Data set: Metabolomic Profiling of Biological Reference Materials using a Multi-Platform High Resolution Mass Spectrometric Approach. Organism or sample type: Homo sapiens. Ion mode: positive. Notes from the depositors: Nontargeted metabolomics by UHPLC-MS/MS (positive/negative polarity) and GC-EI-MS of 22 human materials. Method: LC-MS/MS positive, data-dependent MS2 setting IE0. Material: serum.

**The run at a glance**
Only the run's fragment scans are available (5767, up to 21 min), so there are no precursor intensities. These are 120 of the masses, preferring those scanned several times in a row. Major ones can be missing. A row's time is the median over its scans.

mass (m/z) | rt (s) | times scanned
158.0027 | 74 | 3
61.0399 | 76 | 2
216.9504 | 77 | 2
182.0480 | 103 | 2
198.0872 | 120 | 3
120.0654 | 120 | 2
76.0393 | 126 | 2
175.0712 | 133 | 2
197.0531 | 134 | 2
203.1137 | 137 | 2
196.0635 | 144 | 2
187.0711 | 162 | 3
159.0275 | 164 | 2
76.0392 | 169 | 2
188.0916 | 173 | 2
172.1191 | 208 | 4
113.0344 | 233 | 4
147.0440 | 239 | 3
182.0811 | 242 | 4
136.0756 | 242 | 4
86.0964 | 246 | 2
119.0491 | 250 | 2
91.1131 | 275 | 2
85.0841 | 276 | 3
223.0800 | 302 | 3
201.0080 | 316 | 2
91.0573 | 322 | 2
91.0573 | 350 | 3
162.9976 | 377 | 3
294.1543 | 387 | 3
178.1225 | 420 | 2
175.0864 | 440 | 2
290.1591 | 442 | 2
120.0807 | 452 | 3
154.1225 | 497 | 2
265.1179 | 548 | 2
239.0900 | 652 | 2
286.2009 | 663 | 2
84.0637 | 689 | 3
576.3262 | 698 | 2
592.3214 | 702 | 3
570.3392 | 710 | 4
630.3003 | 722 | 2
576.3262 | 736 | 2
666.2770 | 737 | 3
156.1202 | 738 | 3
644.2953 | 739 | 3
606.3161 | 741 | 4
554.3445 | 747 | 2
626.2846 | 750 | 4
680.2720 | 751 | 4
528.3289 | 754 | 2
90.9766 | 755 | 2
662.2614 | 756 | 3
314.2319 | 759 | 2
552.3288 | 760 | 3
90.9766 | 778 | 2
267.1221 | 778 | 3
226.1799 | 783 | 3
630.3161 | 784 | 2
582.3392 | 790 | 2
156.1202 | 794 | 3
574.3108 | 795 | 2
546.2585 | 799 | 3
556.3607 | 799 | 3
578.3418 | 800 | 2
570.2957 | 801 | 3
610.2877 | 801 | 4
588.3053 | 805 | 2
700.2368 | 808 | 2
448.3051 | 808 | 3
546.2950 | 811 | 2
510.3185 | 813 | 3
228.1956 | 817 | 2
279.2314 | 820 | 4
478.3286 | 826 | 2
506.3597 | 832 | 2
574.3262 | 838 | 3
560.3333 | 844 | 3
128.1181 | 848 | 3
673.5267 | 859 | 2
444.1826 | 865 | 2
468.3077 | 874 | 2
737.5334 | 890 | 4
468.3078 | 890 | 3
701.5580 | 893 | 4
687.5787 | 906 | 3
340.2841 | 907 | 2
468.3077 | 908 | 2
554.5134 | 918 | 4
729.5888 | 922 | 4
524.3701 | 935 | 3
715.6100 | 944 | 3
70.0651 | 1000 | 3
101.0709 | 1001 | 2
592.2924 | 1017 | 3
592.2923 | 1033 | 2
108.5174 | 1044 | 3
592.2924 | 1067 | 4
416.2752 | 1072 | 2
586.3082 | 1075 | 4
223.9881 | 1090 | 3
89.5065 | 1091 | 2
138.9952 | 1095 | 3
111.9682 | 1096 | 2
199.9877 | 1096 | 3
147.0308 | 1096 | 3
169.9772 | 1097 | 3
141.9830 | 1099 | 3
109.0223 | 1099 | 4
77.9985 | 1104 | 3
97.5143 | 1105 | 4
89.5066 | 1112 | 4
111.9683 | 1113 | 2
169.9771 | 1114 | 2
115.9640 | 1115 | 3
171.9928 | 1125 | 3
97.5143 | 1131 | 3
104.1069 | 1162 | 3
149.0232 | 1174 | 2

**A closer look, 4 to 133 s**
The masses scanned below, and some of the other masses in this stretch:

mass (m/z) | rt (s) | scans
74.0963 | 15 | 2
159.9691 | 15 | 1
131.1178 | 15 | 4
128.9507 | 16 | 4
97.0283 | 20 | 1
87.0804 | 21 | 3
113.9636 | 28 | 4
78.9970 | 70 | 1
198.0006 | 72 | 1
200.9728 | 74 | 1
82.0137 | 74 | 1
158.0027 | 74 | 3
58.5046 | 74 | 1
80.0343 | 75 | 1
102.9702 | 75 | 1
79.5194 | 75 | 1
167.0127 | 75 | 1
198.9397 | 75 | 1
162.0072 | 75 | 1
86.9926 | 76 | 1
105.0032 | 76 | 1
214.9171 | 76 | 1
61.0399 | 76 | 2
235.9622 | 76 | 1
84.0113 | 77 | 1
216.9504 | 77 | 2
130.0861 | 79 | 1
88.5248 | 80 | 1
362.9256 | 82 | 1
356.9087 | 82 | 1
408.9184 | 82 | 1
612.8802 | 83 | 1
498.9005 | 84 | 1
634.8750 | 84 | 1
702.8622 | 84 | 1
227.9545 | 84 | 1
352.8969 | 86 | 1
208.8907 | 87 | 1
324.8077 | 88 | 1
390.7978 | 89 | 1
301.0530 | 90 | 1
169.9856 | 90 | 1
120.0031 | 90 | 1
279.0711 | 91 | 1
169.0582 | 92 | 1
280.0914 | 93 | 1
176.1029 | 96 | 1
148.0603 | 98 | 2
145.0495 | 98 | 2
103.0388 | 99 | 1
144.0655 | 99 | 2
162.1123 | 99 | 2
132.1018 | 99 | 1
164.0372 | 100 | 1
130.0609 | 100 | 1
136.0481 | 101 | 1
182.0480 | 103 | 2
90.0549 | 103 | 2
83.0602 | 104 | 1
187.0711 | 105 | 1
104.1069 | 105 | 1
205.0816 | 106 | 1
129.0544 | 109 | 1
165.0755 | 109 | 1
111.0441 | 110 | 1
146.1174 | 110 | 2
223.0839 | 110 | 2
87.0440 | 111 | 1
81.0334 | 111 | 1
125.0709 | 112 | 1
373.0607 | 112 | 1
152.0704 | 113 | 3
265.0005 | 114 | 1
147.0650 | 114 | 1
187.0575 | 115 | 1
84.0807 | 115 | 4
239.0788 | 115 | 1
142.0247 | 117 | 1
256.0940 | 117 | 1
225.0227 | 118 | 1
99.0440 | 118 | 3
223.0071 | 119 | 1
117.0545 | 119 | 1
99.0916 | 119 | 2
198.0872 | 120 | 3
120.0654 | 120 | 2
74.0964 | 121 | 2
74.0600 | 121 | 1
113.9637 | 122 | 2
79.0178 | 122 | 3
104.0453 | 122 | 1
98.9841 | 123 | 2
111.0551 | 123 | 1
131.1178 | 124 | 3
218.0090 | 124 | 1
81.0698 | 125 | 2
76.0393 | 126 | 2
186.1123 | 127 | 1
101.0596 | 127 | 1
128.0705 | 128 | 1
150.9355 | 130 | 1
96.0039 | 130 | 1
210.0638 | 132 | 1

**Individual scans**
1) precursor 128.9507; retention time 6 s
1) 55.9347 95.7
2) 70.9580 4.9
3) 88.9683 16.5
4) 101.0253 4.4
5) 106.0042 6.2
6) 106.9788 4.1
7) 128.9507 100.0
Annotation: Reads as inorganic or metal-containing ion. (p = 0.80)

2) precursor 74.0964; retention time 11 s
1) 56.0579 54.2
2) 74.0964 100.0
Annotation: Composition C4H12N+; not identified further.

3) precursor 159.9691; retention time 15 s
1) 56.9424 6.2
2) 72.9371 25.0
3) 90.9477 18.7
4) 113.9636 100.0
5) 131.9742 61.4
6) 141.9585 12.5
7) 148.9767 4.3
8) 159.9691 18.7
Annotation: Reads as inorganic or metal-containing ion. (p = 0.80)

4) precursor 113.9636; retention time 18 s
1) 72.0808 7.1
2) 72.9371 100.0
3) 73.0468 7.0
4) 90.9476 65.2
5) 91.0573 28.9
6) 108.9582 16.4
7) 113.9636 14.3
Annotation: Probably not a sample metabolite as such: iron adduct ion, FeC2H4NO+. (p = 0.97)

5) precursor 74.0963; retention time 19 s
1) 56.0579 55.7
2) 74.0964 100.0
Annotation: Composition C4H12N+; not identified further.

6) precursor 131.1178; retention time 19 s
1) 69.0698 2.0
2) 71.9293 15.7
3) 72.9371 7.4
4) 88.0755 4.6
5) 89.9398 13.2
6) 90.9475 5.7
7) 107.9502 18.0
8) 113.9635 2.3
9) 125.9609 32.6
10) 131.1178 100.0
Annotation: Assigned ions: 88.0755 C4H10NO+, 69.0698 C5H9+. Composition C6H15N2O+; not identified further.

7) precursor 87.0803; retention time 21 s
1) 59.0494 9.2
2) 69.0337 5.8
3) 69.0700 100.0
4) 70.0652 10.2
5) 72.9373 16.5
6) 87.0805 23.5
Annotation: Precursor loses H2O to 69.0700. Fragments with one fitting formula: 69.0700 C5H9+, 59.0494 C3H7O+. No confident formula. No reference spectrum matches.

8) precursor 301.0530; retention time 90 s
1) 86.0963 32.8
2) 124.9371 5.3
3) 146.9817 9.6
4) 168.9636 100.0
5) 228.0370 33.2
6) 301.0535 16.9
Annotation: Reads as inorganic or metal-containing ion. (p = 0.80)

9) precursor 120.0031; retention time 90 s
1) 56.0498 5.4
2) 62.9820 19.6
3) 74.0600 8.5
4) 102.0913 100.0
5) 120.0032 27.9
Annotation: No confident formula. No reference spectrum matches.

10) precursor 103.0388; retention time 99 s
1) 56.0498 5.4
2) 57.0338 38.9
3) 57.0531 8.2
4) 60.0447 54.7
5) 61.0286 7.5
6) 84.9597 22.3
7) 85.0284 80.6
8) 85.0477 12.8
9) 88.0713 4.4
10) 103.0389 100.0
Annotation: Fragment formulas: 85.0284 C4H5O2+, 61.0286 C2H5O2+, 57.0338 C3H5O+. Composition C4H7O3+; not identified further. May be an in-source fragment. (p = 1.00)

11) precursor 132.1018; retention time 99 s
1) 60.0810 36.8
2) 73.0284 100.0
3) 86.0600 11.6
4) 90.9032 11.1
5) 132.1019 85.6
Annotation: Fragment formulas: 86.0600 C4H8NO+, 73.0284 C3H5O2+, 60.0810 C3H10N+. Composition C6H14NO2+; not identified further. (p = 1.00).
Chance of each structure for C6H14NO2 [M]+: 2-formyloxyethyl(trimethyl)azanium, C[N+](C)(C)CCOC=O 46% | none of these 54%

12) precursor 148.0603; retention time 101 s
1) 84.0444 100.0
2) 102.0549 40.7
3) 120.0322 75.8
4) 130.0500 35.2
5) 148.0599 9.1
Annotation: Assigned ions: 102.0549 C4H8NO2+, 84.0444 C4H6NO+. Ion C5H10NO4+, likely [M+H]+ of C5H9NO4; structure open. (p = 0.95).
Chance of each structure for C5H9NO4 [M+H]+: glutamic acid, NC(CCC(=O)O)C(=O)O 26% | none of these 74%

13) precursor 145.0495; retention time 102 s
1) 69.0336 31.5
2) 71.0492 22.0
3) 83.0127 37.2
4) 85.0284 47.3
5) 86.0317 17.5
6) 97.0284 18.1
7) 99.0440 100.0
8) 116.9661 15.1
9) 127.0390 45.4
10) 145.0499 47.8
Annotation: Peaks explained: 127.0390 C6H7O3+, 99.0440 C5H7O2+, 85.0284 C4H5O2+. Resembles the [M+H-H2O]+ spectrum of Monomethyl glutaric acid (COC(=O)CCCC(=O)O, m/z 129.0546); the precursor differs by +O. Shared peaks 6, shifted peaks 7. Ion formula C6H9O4+. The link is tentative.

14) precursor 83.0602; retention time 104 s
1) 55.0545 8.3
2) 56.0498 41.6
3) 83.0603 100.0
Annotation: Ion C4H7N2+, likely [M+H]+ of C4H6N2; structure open. (p = 0.99). Class: Azoles.
Chance of each structure for C4H6N2 [M+H]+: Fomepizole, Cc1cn[nH]c1 42% | 4-methylimidazole, Cc1cnc[nH]1 11% | 2-Methylimidazole, Cc1ncc[nH]1 6% | none of these 41%

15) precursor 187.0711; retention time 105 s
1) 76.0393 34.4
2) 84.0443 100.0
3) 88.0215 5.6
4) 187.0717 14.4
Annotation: Fragments: 84.0443 C4H6NO+, 76.0393 C2H6NO2+. Composition C7H11N2O4+; not identified further. (p = 1.00) Class: Carboxylic acids and derivatives.

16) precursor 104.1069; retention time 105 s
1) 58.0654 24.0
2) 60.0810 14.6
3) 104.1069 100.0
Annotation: Composition C5H14NO+; not identified further. (p = 1.00) Class: Organonitrogen compounds.

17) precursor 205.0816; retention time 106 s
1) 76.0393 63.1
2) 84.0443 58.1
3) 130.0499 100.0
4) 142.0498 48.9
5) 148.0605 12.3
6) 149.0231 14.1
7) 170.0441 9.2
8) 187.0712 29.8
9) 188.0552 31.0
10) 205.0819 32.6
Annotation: Glutamylglycine, C7H12N2O5, [M+H]+, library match (level 2). SMILES NC(CCC(=O)NCC(=O)O)C(=O)O

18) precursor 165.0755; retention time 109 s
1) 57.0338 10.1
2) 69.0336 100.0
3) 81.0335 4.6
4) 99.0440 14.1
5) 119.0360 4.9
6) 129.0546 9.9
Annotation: Assigned product ions: 129.0546 C6H9O3+, 99.0440 C5H7O2+, 69.0336 C4H5O+, 57.0338 C3H5O+. Ion C6H13O5+, likely [M+H]+ of C6H12O5; structure open. (p = 0.94). Class: Organooxygen compounds.
Chance of each structure for C6H12O5 [M+H]+: 2-[(1R)-1,2-dihydroxyethyl]oxolane-3,4-diol, OCC(O)C1OCC(O)C1O 10% | Arabino-2-deoxyhexose, OCC1OC(O)CC(O)C1O 10% | 2,4-bis(hydroxymethyl)-1,3-dioxan-5-ol, OCC1OCC(O)C(CO)O1 4% | none of these 76%

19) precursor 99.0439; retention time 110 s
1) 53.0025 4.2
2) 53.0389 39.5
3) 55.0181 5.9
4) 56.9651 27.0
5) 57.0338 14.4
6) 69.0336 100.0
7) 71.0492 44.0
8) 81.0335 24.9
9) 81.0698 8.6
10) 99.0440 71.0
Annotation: Composition C5H7O2+; not identified further. May be an in-source fragment. (p = 1.00)

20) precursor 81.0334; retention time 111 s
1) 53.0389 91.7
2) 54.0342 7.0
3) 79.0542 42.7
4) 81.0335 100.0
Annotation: Composition C5H5O+; not identified further. (p = 0.97)

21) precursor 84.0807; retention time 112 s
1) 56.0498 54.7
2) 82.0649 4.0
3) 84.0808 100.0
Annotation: Composition C5H10N+; not identified further. (p = 1.00).
Chance of each structure for C5H11NO [M+H-H2O]+: Prolinol, OCC1CCCN1 25% | none of these 75%

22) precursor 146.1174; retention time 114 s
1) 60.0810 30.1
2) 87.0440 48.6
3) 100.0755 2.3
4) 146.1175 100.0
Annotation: Composition C7H16NO2+; not identified further. (p = 1.00).
Chance of each structure for C7H16NO2 [M]+: Acetylcholine, CC(=O)OCC[N+](C)(C)C 40% | Deoxycarnitine, C[N+](C)(C)CCCC(=O)O 13% | none of these 47%

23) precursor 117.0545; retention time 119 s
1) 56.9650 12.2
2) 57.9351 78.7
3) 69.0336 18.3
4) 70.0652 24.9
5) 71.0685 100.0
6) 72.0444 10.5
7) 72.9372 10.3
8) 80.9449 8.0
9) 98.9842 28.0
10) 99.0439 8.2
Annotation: Fragments with one fitting formula: 99.0439 C5H7O2+, 72.0444 C3H6NO+, 69.0336 C4H5O+. No confident formula. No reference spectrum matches.

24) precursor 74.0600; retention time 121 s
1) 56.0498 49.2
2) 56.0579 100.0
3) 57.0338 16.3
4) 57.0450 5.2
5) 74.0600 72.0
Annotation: Precursor loses NH3 to 57.0338, H2O to 56.0498. Assigned ions: 57.0338 C3H5O+, 56.0498 C3H6N+. Ion C3H8NO+, likely [M+H]+ of C3H7NO; structure open.

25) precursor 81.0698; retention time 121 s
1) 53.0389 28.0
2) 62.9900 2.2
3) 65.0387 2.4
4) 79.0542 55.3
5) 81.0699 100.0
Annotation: Precursor loses C2H4 to 53.0389. Peaks explained: 65.0387 C5H5+, 53.0389 C4H5+. Composition C6H9+; not identified further.

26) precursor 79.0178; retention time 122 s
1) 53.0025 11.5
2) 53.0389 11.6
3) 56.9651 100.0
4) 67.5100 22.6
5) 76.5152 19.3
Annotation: Composition C5H3O+; not identified further. This ion alone may not settle the call. Some main peaks are unassigned, so the spectrum may be mixed.

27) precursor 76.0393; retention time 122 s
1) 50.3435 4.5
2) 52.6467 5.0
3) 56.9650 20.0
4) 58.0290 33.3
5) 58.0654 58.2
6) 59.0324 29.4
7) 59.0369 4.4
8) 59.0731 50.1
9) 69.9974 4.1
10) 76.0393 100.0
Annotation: Precursor loses H2O to 58.0290. Ion C2H6NO2+, likely [M+H]+ of C2H5NO2; structure open.

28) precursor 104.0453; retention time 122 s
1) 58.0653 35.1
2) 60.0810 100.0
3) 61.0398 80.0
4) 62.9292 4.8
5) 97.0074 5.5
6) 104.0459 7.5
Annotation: Precursor loses HNCO to 61.0398. Composition C2H6N3O2+; not identified further.

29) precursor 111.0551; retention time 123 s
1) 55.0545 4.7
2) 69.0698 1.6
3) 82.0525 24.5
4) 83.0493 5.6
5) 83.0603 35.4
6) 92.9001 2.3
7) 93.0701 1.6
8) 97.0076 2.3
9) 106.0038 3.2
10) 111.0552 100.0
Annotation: Precursor loses CO to 83.0603. [M+H]+ of C5H6N2O, probably Imidazole-4-acetaldehyde, O=CCc1c[nH]cn1. (p = 0.72).
Chance of each structure for C5H6N2O [M+H]+: Imidazole-4-acetaldehyde, O=CCc1c[nH]cn1 72% | none of these 28%

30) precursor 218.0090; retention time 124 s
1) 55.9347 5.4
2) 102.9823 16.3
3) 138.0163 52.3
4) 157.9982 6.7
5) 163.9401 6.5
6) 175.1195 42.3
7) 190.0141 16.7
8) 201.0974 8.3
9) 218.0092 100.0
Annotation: Precursor loses CO to 190.0141. Ion C5H9NNaO5S+, likely [M+Na]+ of C5H9NO5S; structure open. (p = 0.93). Class: Carboxylic acids and derivatives. This scan alone may not settle the call.
Chance of each structure for C5H9NO5S [M+Na]+: CS(=O)(=O)CC(NC=O)C(=O)O (in silico) 19% | none of these 81%

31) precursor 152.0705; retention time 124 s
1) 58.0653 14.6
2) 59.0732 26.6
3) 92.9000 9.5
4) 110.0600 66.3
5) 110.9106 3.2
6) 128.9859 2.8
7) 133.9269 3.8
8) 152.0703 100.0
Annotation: Precursor loses C2H2O to 110.0600. Tentatively Acetaminophen, CC(=O)Nc1ccc(O)cc1 (C8H9NO2, [M+H]+). (p = 0.69).
Chance of each structure for C8H9NO2 [M+H]+: Acetaminophen, CC(=O)Nc1ccc(O)cc1 69% | none of these 31%

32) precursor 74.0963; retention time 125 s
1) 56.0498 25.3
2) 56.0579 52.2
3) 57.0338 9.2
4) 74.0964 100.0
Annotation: Tentative composition C4H12N+.

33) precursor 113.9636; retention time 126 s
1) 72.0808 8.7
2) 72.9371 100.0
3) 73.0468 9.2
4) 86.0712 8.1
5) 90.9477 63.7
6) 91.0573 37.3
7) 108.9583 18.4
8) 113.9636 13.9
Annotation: Probably not a sample metabolite as such: iron adduct ion, FeC2H4NO+. (p = 0.97)

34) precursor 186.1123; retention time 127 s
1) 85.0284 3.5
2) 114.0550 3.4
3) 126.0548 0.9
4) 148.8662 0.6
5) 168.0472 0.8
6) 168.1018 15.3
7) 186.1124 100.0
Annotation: Precursor loses H2O to 168.1018. [M+H]+ of C9H15NO3, probably Ecgonine, CN1C2CCC1C(C(=O)O)C(O)C2. (p = 0.71). Class: Tropane alkaloids.
Chance of each structure for C9H15NO3 [M+H]+: Ecgonine, CN1C2CCC1C(C(=O)O)C(O)C2 71% | none of these 29%

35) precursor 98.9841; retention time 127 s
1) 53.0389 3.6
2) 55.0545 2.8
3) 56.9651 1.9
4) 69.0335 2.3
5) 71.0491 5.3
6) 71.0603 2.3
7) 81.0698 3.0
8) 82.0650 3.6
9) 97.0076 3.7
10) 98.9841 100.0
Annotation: No confident formula. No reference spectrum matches.

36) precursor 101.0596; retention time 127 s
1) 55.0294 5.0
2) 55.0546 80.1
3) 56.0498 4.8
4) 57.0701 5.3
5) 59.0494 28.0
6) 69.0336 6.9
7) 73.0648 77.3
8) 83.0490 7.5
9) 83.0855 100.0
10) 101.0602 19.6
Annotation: Precursor loses CO to 73.0648, C2H2O to 59.0494, CH2O2 to 55.0546. Ion C5H9O2+, likely [M+H]+ of C5H8O2; structure open. (p = 0.99).
Chance of each structure for C5H8O2 [M+H]+: Methyl methacrylate, C=C(C)C(=O)OC 26% | Tiglic acid, CC=C(C)C(=O)O 5% | none of these 69%

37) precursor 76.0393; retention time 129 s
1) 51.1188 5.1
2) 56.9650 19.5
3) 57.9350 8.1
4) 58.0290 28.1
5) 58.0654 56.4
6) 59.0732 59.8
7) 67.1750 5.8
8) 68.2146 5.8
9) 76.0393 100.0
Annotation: Precursor loses H2O to 58.0290. Composition C2H6NO2+; not identified further.

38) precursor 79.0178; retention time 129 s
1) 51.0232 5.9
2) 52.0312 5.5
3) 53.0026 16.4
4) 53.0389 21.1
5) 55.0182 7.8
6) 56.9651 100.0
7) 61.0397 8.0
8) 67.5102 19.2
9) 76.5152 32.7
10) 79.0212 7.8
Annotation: Composition C5H3O+; not identified further. This ion alone may not settle the call. Some main peaks are unassigned, so the spectrum may be mixed.

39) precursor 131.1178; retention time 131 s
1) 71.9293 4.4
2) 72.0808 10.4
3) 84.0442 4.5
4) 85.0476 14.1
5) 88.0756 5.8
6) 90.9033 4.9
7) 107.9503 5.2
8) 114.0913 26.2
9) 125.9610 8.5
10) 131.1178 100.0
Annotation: Precursor loses NH3 to 114.0913. Tentatively N-acetylputrescine, CC(=O)NCCCCN (C6H14N2O, [M+H]+).

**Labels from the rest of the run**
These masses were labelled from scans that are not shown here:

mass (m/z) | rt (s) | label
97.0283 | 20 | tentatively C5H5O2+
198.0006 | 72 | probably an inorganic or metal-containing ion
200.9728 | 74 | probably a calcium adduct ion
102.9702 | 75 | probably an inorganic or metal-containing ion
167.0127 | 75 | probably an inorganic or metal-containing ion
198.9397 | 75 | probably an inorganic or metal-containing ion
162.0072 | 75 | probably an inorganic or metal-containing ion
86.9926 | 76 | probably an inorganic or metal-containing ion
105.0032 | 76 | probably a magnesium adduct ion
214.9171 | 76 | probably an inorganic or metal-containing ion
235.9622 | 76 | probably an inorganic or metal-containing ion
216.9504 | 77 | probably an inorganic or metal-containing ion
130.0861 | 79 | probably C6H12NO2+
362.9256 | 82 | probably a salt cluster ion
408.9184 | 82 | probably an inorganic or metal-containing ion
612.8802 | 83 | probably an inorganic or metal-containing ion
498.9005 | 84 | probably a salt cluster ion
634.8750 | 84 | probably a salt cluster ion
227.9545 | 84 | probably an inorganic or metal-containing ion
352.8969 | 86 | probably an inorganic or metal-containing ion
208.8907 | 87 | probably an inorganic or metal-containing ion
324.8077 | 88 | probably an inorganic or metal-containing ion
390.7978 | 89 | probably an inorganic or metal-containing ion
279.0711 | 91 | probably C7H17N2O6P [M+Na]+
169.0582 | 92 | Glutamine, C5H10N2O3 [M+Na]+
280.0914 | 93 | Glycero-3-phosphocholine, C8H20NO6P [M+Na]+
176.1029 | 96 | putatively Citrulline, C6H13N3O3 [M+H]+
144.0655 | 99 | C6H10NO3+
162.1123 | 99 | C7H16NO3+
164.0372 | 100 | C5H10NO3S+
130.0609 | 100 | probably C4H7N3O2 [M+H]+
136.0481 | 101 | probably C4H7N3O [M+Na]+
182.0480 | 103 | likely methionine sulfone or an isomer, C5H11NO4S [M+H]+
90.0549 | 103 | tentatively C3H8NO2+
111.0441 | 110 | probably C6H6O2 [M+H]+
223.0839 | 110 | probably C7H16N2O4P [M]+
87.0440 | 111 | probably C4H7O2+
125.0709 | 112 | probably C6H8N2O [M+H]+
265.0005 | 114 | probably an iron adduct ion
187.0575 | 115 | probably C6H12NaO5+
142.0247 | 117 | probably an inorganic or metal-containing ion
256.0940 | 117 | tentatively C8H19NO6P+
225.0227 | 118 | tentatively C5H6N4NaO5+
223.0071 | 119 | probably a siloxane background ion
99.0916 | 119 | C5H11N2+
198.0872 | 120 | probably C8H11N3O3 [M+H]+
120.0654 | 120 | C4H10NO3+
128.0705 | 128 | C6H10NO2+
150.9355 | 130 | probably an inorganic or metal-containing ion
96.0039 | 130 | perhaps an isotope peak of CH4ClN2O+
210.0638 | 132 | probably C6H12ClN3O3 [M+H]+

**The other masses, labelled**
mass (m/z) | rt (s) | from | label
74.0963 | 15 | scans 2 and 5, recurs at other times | probably C4H12N+ (perhaps background, or a peak's tail)
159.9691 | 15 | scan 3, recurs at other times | probably an inorganic or metal-containing ion (perhaps background, or a peak's tail)
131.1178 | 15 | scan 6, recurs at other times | probably C6H15N2O+ (perhaps background, or a peak's tail)
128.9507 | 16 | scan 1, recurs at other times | probably an inorganic or metal-containing ion (perhaps background, or a peak's tail)
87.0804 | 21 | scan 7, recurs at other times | no label (perhaps background, or a peak's tail)
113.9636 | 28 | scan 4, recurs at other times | probably an iron adduct ion (perhaps background, or a peak's tail)
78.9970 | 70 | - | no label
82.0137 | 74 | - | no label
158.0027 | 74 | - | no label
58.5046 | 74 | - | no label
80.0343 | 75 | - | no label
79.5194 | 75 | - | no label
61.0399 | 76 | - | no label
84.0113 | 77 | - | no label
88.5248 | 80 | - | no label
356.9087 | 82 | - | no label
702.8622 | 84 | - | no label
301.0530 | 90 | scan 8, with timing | probably [M+2Na-H]+ of the molecule that gives 279.0711 (C7H17N2O6P)
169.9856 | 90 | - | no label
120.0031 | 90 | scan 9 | no label
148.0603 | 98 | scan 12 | probably C5H9NO4 [M+H]+
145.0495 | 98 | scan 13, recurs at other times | C6H9O4+ (perhaps background, or a peak's tail)
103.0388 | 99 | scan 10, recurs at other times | C4H7O3+ (perhaps background, or a peak's tail)
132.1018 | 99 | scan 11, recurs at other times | C6H14NO2+ (perhaps background, or a peak's tail)
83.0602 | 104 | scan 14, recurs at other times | probably C4H6N2 [M+H]+ (perhaps background, or a peak's tail)
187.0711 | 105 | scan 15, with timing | probably [M+H-H2O]+ of the molecule that gives 205.0816 (putatively Glutamylglycine)
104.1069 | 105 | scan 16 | C5H14NO+
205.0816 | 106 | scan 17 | putatively Glutamylglycine, C7H12N2O5 [M+H]+
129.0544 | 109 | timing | probably [M+H-2H2O]+ of the molecule that gives 165.0755 (C6H12O5)
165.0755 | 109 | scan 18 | probably C6H12O5 [M+H]+
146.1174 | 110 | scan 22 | C7H16NO2+
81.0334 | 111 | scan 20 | C5H5O+
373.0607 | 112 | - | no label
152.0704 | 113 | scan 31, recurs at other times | tentatively Acetaminophen, C8H9NO2 [M+H]+ (perhaps background, or a peak's tail)
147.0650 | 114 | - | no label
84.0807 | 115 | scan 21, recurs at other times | C5H10N+ (perhaps background, or a peak's tail)
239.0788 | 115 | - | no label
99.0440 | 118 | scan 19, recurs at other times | C5H7O2+ (perhaps background, or a peak's tail)
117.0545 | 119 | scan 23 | no label
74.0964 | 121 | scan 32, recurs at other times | tentatively C4H12N+ (perhaps background, or a peak's tail)
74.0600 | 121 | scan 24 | probably C3H7NO [M+H]+
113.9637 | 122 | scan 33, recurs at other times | probably an iron adduct ion (perhaps background, or a peak's tail)
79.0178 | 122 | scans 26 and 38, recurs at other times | probably C5H3O+ (the spectrum may be mixed) (perhaps background, or a peak's tail)
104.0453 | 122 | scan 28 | probably C2H6N3O2+
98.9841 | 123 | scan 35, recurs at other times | no label (perhaps background, or a peak's tail)
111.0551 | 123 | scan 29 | likely Imidazole-4-acetaldehyde, C5H6N2O [M+H]+
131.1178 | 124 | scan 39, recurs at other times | tentatively N-acetylputrescine, C6H14N2O [M+H]+ (perhaps background, or a peak's tail)
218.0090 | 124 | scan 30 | probably C5H9NO5S [M+Na]+
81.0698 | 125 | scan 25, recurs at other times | probably C6H9+ (perhaps background, or a peak's tail)
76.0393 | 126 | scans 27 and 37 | probably C2H5NO2 [M+H]+
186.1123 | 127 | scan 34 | likely Ecgonine, C9H15NO3 [M+H]+
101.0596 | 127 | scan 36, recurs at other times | probably C5H8O2 [M+H]+ (perhaps background, or a peak's tail)

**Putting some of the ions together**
- At 91 s, 2 masses probably come from one molecule, C7H17N2O6P: 279.0711 [M+Na]+ and 301.0530 [M+2Na-H]+.
- At 106 s, 2 masses probably come from one molecule, putatively Glutamylglycine (C7H12N2O5): 205.0816 [M+H]+ and 187.0711 [M+H-H2O]+.
- At 109 s, 2 masses probably come from one molecule, C6H12O5: 165.0755 [M+H]+ and 129.0544 [M+H-2H2O]+.